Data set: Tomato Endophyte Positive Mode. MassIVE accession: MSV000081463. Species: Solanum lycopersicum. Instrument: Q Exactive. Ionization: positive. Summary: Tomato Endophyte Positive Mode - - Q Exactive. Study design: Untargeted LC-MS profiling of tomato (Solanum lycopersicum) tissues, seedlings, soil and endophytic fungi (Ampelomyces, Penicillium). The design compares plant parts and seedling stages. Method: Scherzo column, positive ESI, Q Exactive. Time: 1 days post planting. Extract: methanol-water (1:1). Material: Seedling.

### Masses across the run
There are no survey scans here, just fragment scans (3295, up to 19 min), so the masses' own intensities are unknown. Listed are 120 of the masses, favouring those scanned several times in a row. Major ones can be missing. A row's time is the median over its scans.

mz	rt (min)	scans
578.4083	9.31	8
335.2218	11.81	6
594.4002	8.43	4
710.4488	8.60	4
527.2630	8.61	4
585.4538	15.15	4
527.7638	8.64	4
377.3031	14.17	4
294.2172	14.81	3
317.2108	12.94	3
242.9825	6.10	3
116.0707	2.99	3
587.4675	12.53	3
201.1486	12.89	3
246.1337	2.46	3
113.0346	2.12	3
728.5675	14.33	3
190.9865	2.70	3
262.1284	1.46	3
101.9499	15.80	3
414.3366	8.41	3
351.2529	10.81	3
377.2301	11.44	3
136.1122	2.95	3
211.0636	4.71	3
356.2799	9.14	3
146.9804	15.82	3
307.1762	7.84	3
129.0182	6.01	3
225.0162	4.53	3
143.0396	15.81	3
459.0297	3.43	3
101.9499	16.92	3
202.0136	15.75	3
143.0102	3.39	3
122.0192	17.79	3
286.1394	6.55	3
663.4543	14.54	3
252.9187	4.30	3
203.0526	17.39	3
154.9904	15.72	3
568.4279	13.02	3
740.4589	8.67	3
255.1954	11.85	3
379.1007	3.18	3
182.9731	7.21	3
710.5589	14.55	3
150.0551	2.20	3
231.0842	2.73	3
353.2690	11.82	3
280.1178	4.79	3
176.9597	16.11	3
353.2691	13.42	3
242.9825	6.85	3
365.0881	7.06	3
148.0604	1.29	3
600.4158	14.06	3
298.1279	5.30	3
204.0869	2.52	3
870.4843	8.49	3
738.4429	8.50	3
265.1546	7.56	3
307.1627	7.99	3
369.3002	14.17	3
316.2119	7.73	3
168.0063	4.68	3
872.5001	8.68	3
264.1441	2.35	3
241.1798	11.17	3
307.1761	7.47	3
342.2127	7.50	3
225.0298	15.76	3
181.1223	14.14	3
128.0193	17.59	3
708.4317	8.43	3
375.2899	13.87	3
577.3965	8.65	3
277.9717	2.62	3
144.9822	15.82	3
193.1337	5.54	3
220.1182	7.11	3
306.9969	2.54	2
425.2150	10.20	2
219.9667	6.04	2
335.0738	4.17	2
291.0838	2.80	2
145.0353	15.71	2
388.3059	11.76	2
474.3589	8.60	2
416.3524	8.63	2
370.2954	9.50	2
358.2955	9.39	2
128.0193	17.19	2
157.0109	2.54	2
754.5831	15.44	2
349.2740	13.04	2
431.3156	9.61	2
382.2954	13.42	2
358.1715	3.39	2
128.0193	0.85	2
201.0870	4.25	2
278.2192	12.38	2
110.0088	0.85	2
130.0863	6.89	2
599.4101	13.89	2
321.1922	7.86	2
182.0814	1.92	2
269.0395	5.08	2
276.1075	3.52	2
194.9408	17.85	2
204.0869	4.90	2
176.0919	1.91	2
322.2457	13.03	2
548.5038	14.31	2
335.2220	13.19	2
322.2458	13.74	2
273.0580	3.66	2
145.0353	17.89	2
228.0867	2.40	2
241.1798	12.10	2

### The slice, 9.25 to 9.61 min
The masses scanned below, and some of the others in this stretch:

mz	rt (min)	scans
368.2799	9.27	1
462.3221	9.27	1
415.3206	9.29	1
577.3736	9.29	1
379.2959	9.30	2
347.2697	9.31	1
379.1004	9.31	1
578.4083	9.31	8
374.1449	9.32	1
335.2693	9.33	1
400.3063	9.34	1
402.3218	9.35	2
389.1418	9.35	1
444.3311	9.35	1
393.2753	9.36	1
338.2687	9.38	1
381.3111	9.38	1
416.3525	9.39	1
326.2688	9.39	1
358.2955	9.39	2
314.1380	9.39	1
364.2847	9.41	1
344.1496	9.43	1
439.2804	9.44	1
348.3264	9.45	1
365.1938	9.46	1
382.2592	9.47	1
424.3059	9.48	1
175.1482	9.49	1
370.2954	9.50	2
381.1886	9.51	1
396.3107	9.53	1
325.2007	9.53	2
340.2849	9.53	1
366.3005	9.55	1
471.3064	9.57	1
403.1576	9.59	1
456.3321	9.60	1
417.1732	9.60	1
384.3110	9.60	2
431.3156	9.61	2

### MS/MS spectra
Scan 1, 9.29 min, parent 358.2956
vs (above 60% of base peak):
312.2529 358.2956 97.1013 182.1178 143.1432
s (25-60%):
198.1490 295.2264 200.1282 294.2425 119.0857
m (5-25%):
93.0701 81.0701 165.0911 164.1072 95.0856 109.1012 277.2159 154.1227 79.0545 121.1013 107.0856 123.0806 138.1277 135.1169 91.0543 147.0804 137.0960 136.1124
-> Ion formula probably C20H40NO4+. A better scan would help confirm this.
Peak assignments:
79.0545 C6H7+
81.0701 C6H9+
91.0543 C7H7+
93.0701 C7H9+
95.0856 C7H11+
97.1013 C7H13+
107.0856 C8H11+
109.1012 C8H13+
119.0857 C9H11+
121.1013 C9H13+
123.0806 C8H11O+
135.1169 C10H15+
136.1124 C9H14N+
137.0960 C9H13O+
138.1277 C9H16N+
143.1432 C9H19O+
147.0804 C10H11O+
154.1227 C9H16NO+
164.1072 C10H14NO+
165.0911 C10H13O2+
182.1178 C10H16NO2+
198.1490 C11H20NO2+
200.1282 C10H18NO3+
277.2159 C18H29O2+
294.2425 C18H32NO2+
295.2264 C18H31O3+
312.2529 C18H34NO3+
358.2956 C20H40NO4+ precursor

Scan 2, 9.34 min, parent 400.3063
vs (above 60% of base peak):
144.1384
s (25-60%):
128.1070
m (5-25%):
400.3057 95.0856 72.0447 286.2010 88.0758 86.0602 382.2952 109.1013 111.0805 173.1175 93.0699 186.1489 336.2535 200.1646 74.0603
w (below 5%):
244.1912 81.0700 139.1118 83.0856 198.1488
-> Likely formula C22H41NO5 ([M+H]+, ion C22H42NO5+).
Peak assignments:
72.0447 C3H6NO+
74.0603 C3H8NO+
81.0700 C6H9+
83.0856 C6H11+
86.0602 C4H8NO+
88.0758 C4H10NO+
93.0699 C7H9+
95.0856 C7H11+
109.1013 C8H13+
111.0805 C7H11O+
128.1070 C7H14NO+
139.1118 C9H15O+
144.1384 C8H18NO+
173.1175 C9H17O3+
186.1489 C10H20NO2+
198.1488 C11H20NO2+
200.1646 C11H22NO2+
244.1912 C13H26NO3+
286.2010 C15H28NO4+
336.2535 C20H34NO3+
382.2952 C22H40NO4+
400.3057 C22H42NO5+ precursor

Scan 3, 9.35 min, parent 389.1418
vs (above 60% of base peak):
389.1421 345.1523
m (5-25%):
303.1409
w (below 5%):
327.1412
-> Likely formula C15H26O10 ([M+Na]+, ion C15H26NaO10+). Class: Fatty Acyls.
Peak assignments:
303.1409 C12H24NaO7+
327.1412 C14H24NaO7+
345.1523 C14H26NaO8+
389.1421 C15H26NaO10+ precursor

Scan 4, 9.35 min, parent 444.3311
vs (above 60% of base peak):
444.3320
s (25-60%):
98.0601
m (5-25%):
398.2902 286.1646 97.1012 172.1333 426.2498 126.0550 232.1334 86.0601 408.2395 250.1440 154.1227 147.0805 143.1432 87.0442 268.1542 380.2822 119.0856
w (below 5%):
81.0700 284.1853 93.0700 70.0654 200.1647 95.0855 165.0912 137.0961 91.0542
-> Tentative formulas, best first: C24H46NO6+ 0.41. Losses from the precursor: C2H6O to 398.2902. By mass alone: 154.1227 C9H16NO+, 143.1432 C9H19O+, 126.0550 C6H8NO2+, 119.0856 C9H11+, 98.0601 C5H8NO+, 97.1012 C7H13+, 95.0855 C7H11+, 93.0700 C7H9+, 91.0542 C7H7+, 87.0442 C4H7O2+, 86.0601 C4H8NO+, 81.0700 C6H9+, 70.0654 C4H8N+.

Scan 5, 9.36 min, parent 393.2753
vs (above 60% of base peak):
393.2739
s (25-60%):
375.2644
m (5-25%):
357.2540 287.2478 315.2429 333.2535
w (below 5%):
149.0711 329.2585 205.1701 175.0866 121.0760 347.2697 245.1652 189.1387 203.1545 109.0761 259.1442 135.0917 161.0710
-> Ion formula probably C22H37N2O4+.
Peak assignments:
109.0761 C6H9N2+
121.0760 C7H9N2+
135.0917 C8H11N2+
149.0711 C8H9N2O+
161.0710 C9H9N2O+
175.0866 C10H11N2O+
189.1387 C12H17N2+
203.1545 C13H19N2+
205.1701 C13H21N2+
245.1652 C15H21N2O+
287.2478 C19H31N2+
315.2429 C20H31N2O+
329.2585 C21H33N2O+
333.2535 C20H33N2O2+
347.2697 C21H35N2O2+
357.2540 C22H33N2O2+
375.2644 C22H35N2O3+
393.2739 C22H37N2O4+ precursor

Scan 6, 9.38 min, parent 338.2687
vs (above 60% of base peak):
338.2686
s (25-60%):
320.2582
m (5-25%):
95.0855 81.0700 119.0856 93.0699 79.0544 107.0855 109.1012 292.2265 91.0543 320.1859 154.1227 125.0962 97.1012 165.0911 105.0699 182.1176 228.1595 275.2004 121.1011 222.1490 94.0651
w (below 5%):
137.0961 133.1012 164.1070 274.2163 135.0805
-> Ion formula C20H36NO3+; adduct and structure open.
Peak assignments:
79.0544 C6H7+
81.0700 C6H9+
91.0543 C7H7+
93.0699 C7H9+
94.0651 C6H8N+
95.0855 C7H11+
97.1012 C7H13+
105.0699 C8H9+
107.0855 C8H11+
109.1012 C8H13+
119.0856 C9H11+
121.1011 C9H13+
125.0962 C8H13O+
133.1012 C10H13+
135.0805 C9H11O+
137.0961 C9H13O+
154.1227 C9H16NO+
164.1070 C10H14NO+
165.0911 C10H13O2+
182.1176 C10H16NO2+
222.1490 C13H20NO2+
228.1595 C12H22NO3+
274.2163 C18H28NO+
275.2004 C18H27O2+
292.2265 C18H30NO2+
320.2582 C20H34NO2+
338.2686 C20H36NO3+ precursor

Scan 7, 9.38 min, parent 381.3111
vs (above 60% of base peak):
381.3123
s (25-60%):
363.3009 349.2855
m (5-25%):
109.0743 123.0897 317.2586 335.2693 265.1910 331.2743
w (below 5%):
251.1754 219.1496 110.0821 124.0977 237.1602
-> Ion formula C22H41N2O3+; adduct and structure open.
Peak assignments:
237.1602 C13H21N2O2+
251.1754 C14H23N2O2+
265.1910 C15H25N2O2+
317.2586 C20H33N2O+
331.2743 C21H35N2O+
335.2693 C20H35N2O2+
349.2855 C21H37N2O2+
363.3009 C22H39N2O2+
381.3123 C22H41N2O3+ precursor

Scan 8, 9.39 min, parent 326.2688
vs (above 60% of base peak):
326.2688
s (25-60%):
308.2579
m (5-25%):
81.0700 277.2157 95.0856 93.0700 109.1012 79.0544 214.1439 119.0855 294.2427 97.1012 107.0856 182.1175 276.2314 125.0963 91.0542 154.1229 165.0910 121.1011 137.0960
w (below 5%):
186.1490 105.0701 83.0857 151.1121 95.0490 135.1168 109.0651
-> Ion formula C19H36NO3+; adduct and structure open.
Peak assignments:
79.0544 C6H7+
81.0700 C6H9+
83.0857 C6H11+
91.0542 C7H7+
93.0700 C7H9+
95.0490 C6H7O+
95.0856 C7H11+
97.1012 C7H13+
105.0701 C8H9+
107.0856 C8H11+
109.0651 C7H9O+
109.1012 C8H13+
119.0855 C9H11+
121.1011 C9H13+
125.0963 C8H13O+
135.1168 C10H15+
137.0960 C9H13O+
151.1121 C10H15O+
154.1229 C9H16NO+
165.0910 C10H13O2+
182.1175 C10H16NO2+
186.1490 C10H20NO2+
214.1439 C11H20NO3+
276.2314 C18H30NO+
277.2157 C18H29O2+
294.2427 C18H32NO2+
308.2579 C19H34NO2+
326.2688 C19H36NO3+ precursor

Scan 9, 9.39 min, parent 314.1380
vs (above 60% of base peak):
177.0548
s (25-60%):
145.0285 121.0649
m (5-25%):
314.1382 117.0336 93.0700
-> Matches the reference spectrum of feruloyltyramine. Formula C18H19NO4, ion [M+H]+, structure COc1cc(C=CC(=O)NCCc2ccc(O)cc2)ccc1O.
Peak assignments:
93.0700 C7H9+
117.0336 C8H5O+
121.0649 C8H9O+
145.0285 C9H5O2+
177.0548 C10H9O3+ feruloyl acylium
314.1382 C18H20NO4+ precursor

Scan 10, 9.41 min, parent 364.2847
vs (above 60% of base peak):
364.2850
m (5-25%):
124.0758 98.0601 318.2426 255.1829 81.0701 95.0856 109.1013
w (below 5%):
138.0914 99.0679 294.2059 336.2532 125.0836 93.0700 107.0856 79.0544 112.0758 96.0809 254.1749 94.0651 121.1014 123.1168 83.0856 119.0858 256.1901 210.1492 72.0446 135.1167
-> Ion formula C22H38NO3+; adduct and structure open.
Peak assignments:
72.0446 C3H6NO+
79.0544 C6H7+
81.0701 C6H9+
83.0856 C6H11+
93.0700 C7H9+
94.0651 C6H8N+
95.0856 C7H11+
96.0809 C6H10N+
98.0601 C5H8NO+
107.0856 C8H11+
109.1013 C8H13+
112.0758 C6H10NO+
119.0858 C9H11+
121.1014 C9H13+
123.1168 C9H15+
124.0758 C7H10NO+
135.1167 C10H15+
138.0914 C8H12NO+
210.1492 C12H20NO2+
254.1749 C14H24NO3+
256.1901 C14H26NO3+
294.2059 C17H28NO3+
318.2426 C20H32NO2+
336.2532 C20H34NO3+
364.2850 C22H38NO3+ precursor

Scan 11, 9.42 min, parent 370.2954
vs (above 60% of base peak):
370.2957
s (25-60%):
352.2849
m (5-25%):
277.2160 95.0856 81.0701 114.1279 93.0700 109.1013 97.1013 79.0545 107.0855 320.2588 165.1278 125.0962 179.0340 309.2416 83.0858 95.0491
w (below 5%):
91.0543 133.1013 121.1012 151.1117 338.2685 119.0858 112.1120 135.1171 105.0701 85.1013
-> Ion formula C21H40NO4+; adduct and structure open.
Peak assignments:
79.0545 C6H7+
81.0701 C6H9+
83.0858 C6H11+
85.1013 C6H13+
91.0543 C7H7+
93.0700 C7H9+
95.0491 C6H7O+
95.0856 C7H11+
97.1013 C7H13+
105.0701 C8H9+
107.0855 C8H11+
109.1013 C8H13+
112.1120 C7H14N+
114.1279 C7H16N+
119.0858 C9H11+
121.1012 C9H13+
125.0962 C8H13O+
133.1013 C10H13+
135.1171 C10H15+
151.1117 C10H15O+
165.1278 C11H17O+
277.2160 C18H29O2+
309.2416 C19H33O3+
320.2588 C20H34NO2+
338.2685 C20H36NO3+
352.2849 C21H38NO3+
370.2957 C21H40NO4+ precursor

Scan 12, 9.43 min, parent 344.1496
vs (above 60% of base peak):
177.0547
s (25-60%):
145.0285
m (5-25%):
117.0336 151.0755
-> C19H21NO5, seen as [M+H]+. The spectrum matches n-feruloyl-3-methoxytyramine, COc1cc(C=CC(O)=NCCc2ccc(O)c(OC)c2)ccc1O (MSI level 2). Class: Cinnamic acids and derivatives.
Peak assignments:
117.0336 C8H5O+
145.0285 C9H5O2+
151.0755 C9H11O2+
177.0547 C10H9O3+

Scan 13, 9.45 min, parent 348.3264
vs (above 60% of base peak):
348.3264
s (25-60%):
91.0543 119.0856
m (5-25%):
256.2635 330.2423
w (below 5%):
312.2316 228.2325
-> Ion formula C23H42NO+; adduct and structure open. Class: Benzene and substituted derivatives.
Peak assignments:
91.0543 C7H7+
119.0856 C9H11+
228.2325 C14H30NO+
256.2635 C16H34NO+
348.3264 C23H42NO+ precursor

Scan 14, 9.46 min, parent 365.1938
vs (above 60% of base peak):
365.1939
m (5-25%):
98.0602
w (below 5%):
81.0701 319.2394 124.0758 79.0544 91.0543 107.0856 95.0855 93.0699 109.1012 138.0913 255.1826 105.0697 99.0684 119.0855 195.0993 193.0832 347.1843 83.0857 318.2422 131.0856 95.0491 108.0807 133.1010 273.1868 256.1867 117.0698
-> Ion formula probably C18H30NaO6+. This spectrum alone may not be enough to confirm it.
Peak assignments:
79.0544 C6H7+
81.0701 C6H9+
83.0857 C6H11+
91.0543 C7H7+
93.0699 C7H9+
95.0491 C6H7O+
95.0855 C7H11+
105.0697 C8H9+
107.0856 C8H11+
109.1012 C8H13+
117.0698 C9H9+
119.0855 C9H11+
131.0856 C10H11+
133.1010 C10H13+
193.0832 C9H14NaO3+
195.0993 C9H16NaO3+
347.1843 C18H28NaO5+
365.1939 C18H30NaO6+ precursor

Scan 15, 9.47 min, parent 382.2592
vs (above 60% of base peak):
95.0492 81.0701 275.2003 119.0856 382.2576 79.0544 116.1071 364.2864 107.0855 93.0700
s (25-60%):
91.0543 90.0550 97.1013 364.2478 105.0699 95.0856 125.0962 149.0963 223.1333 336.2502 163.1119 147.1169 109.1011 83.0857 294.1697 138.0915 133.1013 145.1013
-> Ion formula probably C21H36NO5+.
Peak assignments:
79.0544 C6H7+
81.0701 C6H9+
83.0857 C6H11+
90.0550 C3H8NO2+
91.0543 C7H7+
93.0700 C7H9+
95.0492 C6H7O+
95.0856 C7H11+
97.1013 C7H13+
105.0699 C8H9+
107.0855 C8H11+
109.1011 C8H13+
116.1071 C6H14NO+
119.0856 C9H11+
125.0962 C8H13O+
133.1013 C10H13+
138.0915 C8H12NO+
145.1013 C11H13+
147.1169 C11H15+
149.0963 C10H13O+
163.1119 C11H15O+
223.1333 C13H19O3+
275.2003 C18H27O2+
294.1697 C16H24NO4+
364.2478 C21H34NO4+
382.2576 C21H36NO5+ precursor

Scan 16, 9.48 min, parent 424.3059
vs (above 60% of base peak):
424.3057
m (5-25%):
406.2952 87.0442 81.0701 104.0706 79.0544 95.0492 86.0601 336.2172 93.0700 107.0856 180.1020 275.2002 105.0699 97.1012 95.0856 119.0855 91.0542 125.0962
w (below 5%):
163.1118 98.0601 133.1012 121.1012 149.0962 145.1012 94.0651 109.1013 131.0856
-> Ion formula C24H42NO5+; adduct and structure open.
Peak assignments:
79.0544 C6H7+
81.0701 C6H9+
86.0601 C4H8NO+
87.0442 C4H7O2+
91.0542 C7H7+
93.0700 C7H9+
94.0651 C6H8N+
95.0492 C6H7O+
95.0856 C7H11+
97.1012 C7H13+
98.0601 C5H8NO+
104.0706 C4H10NO2+
105.0699 C8H9+
107.0856 C8H11+
109.1013 C8H13+
119.0855 C9H11+
121.1012 C9H13+
125.0962 C8H13O+
131.0856 C10H11+
133.1012 C10H13+
145.1012 C11H13+
149.0962 C10H13O+
163.1118 C11H15O+
180.1020 C10H14NO2+
275.2002 C18H27O2+
336.2172 C19H30NO4+
406.2952 C24H40NO4+
424.3057 C24H42NO5+ precursor

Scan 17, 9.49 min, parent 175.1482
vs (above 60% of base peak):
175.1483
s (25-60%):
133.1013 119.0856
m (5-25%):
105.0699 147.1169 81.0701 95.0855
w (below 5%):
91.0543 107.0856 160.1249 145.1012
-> Ion formula C13H19+; adduct and structure open.
Chance of each structure for C13H20O [M+H-H2O]+:
2,5,5-trimethyl-1,3,6,7-tetrahydronaphthalen-2-ol, CC1(O)CC=C2C(=CCCC2(C)C)C1, p=0.12
CC1=CC2=CC(O)CC(C)(C)C2CC1 (in silico), p=0.03
something else, p=0.85
Peak assignments:
81.0701 C6H9+
91.0543 C7H7+
95.0855 C7H11+
105.0699 C8H9+
107.0856 C8H11+
119.0856 C9H11+
133.1013 C10H13+
145.1012 C11H13+
147.1169 C11H15+
175.1483 C13H19+ precursor

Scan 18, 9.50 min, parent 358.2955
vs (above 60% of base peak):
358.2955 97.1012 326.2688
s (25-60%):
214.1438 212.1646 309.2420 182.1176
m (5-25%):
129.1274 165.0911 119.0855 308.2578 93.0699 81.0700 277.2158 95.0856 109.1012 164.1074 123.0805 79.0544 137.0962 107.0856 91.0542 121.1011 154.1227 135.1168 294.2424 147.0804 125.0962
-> Ion formula C20H40NO4+; adduct and structure open.
Peak assignments:
79.0544 C6H7+
81.0700 C6H9+
91.0542 C7H7+
93.0699 C7H9+
95.0856 C7H11+
97.1012 C7H13+
107.0856 C8H11+
109.1012 C8H13+
119.0855 C9H11+
121.1011 C9H13+
123.0805 C8H11O+
125.0962 C8H13O+
129.1274 C8H17O+
135.1168 C10H15+
137.0962 C9H13O+
147.0804 C10H11O+
154.1227 C9H16NO+
164.1074 C10H14NO+
165.0911 C10H13O2+
182.1176 C10H16NO2+
212.1646 C12H22NO2+
214.1438 C11H20NO3+
277.2158 C18H29O2+
294.2424 C18H32NO2+
308.2578 C19H34NO2+
309.2420 C19H33O3+
326.2688 C19H36NO3+
358.2955 C20H40NO4+ precursor

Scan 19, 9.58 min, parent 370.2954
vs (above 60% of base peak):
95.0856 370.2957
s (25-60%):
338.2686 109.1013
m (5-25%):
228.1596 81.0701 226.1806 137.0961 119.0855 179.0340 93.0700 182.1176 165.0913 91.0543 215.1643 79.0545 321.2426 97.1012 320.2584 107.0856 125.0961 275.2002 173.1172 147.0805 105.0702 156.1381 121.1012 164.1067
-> Ion formula C21H40NO4+; adduct and structure open.
Peak assignments:
79.0545 C6H7+
81.0701 C6H9+
91.0543 C7H7+
93.0700 C7H9+
95.0856 C7H11+
97.1012 C7H13+
105.0702 C8H9+
107.0856 C8H11+
109.1013 C8H13+
119.0855 C9H11+
121.1012 C9H13+
125.0961 C8H13O+
137.0961 C9H13O+
147.0805 C10H11O+
156.1381 C9H18NO+
164.1067 C10H14NO+
165.0913 C10H13O2+
173.1172 C9H17O3+
182.1176 C10H16NO2+
215.1643 C12H23O3+
226.1806 C13H24NO2+
228.1596 C12H22NO3+
275.2002 C18H27O2+
320.2584 C20H34NO2+
321.2426 C20H33O3+
338.2686 C20H36NO3+
370.2957 C21H40NO4+ precursor

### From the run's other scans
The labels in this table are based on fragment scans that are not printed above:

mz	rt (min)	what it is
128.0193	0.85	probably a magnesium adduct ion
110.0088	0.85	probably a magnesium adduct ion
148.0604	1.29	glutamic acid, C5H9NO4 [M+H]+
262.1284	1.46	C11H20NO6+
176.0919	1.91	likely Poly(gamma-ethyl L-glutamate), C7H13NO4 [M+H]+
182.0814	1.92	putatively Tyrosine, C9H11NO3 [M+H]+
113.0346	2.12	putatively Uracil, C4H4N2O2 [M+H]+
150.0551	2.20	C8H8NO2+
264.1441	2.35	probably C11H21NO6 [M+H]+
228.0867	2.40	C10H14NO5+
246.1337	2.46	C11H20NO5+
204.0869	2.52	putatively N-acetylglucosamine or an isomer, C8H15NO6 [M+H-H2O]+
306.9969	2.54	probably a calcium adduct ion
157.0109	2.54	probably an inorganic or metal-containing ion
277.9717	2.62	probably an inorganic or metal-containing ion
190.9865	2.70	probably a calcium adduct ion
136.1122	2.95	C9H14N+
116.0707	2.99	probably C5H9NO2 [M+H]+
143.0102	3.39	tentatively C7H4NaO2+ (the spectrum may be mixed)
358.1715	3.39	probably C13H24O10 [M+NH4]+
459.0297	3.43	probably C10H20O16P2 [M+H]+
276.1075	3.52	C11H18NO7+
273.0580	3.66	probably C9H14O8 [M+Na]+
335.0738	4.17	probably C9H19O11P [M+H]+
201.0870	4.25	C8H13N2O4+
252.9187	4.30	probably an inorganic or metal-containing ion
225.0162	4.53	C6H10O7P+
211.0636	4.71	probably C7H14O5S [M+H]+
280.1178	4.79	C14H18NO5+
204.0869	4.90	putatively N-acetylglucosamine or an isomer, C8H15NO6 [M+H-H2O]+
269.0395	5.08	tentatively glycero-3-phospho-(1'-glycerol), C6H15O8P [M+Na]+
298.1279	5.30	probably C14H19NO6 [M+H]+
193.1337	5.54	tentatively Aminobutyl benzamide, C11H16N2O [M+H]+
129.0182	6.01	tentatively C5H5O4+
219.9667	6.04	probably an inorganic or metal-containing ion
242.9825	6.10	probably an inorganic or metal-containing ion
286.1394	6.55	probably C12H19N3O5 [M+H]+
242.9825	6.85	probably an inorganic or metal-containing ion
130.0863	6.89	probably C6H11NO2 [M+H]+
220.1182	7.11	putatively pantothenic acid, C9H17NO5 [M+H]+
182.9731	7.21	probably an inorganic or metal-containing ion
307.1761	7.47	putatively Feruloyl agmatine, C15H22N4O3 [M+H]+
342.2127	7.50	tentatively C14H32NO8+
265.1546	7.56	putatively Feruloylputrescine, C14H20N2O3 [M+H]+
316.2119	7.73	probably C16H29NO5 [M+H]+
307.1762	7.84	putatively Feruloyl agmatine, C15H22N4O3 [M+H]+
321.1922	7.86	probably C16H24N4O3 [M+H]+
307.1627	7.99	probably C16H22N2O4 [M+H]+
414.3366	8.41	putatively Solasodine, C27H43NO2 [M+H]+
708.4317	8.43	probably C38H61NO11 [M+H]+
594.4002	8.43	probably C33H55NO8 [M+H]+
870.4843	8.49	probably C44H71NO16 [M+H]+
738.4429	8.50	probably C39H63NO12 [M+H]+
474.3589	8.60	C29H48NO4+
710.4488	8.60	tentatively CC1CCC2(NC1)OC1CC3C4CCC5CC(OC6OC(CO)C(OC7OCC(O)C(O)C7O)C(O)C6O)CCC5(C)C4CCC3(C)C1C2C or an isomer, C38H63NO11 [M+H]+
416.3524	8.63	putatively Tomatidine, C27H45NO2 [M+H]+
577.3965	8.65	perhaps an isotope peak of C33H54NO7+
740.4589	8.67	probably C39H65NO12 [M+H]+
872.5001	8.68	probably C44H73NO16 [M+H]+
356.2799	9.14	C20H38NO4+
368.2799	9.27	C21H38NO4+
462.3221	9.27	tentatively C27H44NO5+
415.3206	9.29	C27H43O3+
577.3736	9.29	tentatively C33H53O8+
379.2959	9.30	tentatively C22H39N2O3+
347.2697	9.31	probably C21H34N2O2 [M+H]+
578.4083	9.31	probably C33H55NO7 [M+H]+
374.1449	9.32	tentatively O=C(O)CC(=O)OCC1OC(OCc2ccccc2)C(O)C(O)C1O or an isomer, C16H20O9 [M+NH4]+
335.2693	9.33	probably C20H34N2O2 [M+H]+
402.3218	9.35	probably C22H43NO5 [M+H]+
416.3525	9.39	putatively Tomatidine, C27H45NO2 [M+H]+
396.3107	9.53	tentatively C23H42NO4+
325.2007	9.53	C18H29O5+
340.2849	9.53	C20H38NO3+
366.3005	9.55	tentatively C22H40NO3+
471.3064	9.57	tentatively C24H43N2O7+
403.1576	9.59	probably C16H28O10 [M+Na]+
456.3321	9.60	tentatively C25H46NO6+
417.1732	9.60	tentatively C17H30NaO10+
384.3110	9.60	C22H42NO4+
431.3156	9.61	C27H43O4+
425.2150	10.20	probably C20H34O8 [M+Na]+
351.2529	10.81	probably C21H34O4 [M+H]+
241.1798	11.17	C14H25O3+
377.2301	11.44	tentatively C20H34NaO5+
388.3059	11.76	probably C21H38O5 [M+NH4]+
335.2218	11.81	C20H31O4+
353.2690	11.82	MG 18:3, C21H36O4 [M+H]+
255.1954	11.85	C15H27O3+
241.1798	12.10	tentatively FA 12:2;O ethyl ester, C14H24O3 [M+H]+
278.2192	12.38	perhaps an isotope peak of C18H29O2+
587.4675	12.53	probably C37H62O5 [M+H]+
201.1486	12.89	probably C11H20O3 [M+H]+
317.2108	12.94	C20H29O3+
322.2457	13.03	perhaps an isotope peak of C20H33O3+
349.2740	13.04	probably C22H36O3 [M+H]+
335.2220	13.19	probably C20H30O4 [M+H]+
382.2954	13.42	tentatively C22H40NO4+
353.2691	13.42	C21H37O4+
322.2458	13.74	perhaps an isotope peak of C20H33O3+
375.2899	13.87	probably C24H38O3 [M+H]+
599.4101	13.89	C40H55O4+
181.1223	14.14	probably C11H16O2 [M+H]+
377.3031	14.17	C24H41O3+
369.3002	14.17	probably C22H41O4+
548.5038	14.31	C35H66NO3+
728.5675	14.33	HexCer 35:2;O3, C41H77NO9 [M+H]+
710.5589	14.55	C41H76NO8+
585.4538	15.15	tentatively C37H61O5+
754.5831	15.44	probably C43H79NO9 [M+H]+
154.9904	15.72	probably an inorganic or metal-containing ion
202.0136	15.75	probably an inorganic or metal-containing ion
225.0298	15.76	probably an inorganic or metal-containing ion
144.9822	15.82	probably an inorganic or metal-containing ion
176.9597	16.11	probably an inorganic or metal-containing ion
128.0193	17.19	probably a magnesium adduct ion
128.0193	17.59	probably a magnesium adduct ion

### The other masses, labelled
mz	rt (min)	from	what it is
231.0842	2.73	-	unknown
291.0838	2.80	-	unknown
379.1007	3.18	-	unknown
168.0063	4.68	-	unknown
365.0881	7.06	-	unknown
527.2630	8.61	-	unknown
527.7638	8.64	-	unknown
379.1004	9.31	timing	probably [M+Na]+ of the molecule that gives 374.1449 (tentatively O=C(O)CC(=O)OCC1OC(OCc2ccccc2)C(O)C(O)C1O or an isomer)
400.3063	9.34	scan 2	probably C22H41NO5 [M+H]+
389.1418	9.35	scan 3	probably C15H26O10 [M+Na]+
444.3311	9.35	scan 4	unknown
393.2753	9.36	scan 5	tentatively C22H37N2O4+
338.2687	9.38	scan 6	C20H36NO3+
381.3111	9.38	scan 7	C22H41N2O3+
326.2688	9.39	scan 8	C19H36NO3+
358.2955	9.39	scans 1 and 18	tentatively C20H40NO4+
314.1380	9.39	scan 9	putatively feruloyltyramine, C18H19NO4 [M+H]+
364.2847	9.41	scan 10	C22H38NO3+
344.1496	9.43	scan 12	putatively n-feruloyl-3-methoxytyramine, C19H21NO5 [M+H]+
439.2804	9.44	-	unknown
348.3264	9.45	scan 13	C23H42NO+
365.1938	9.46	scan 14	tentatively C18H30NaO6+
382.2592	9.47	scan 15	tentatively C21H36NO5+
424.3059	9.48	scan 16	C24H42NO5+
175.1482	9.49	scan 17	C13H19+
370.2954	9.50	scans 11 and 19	C21H40NO4+
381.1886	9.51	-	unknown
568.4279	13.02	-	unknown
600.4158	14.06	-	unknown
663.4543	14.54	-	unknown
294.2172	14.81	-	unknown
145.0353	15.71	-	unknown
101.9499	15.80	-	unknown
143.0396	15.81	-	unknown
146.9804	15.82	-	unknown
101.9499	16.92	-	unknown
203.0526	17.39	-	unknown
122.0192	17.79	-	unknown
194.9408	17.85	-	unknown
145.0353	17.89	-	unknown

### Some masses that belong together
- At 9.32 min, 2 masses probably come from one molecule, tentatively O=C(O)CC(=O)OCC1OC(OCc2ccccc2)C(O)C(O)C1O or an isomer (C16H20O9): 374.1449 [M+NH4]+ and 379.1004 [M+Na]+.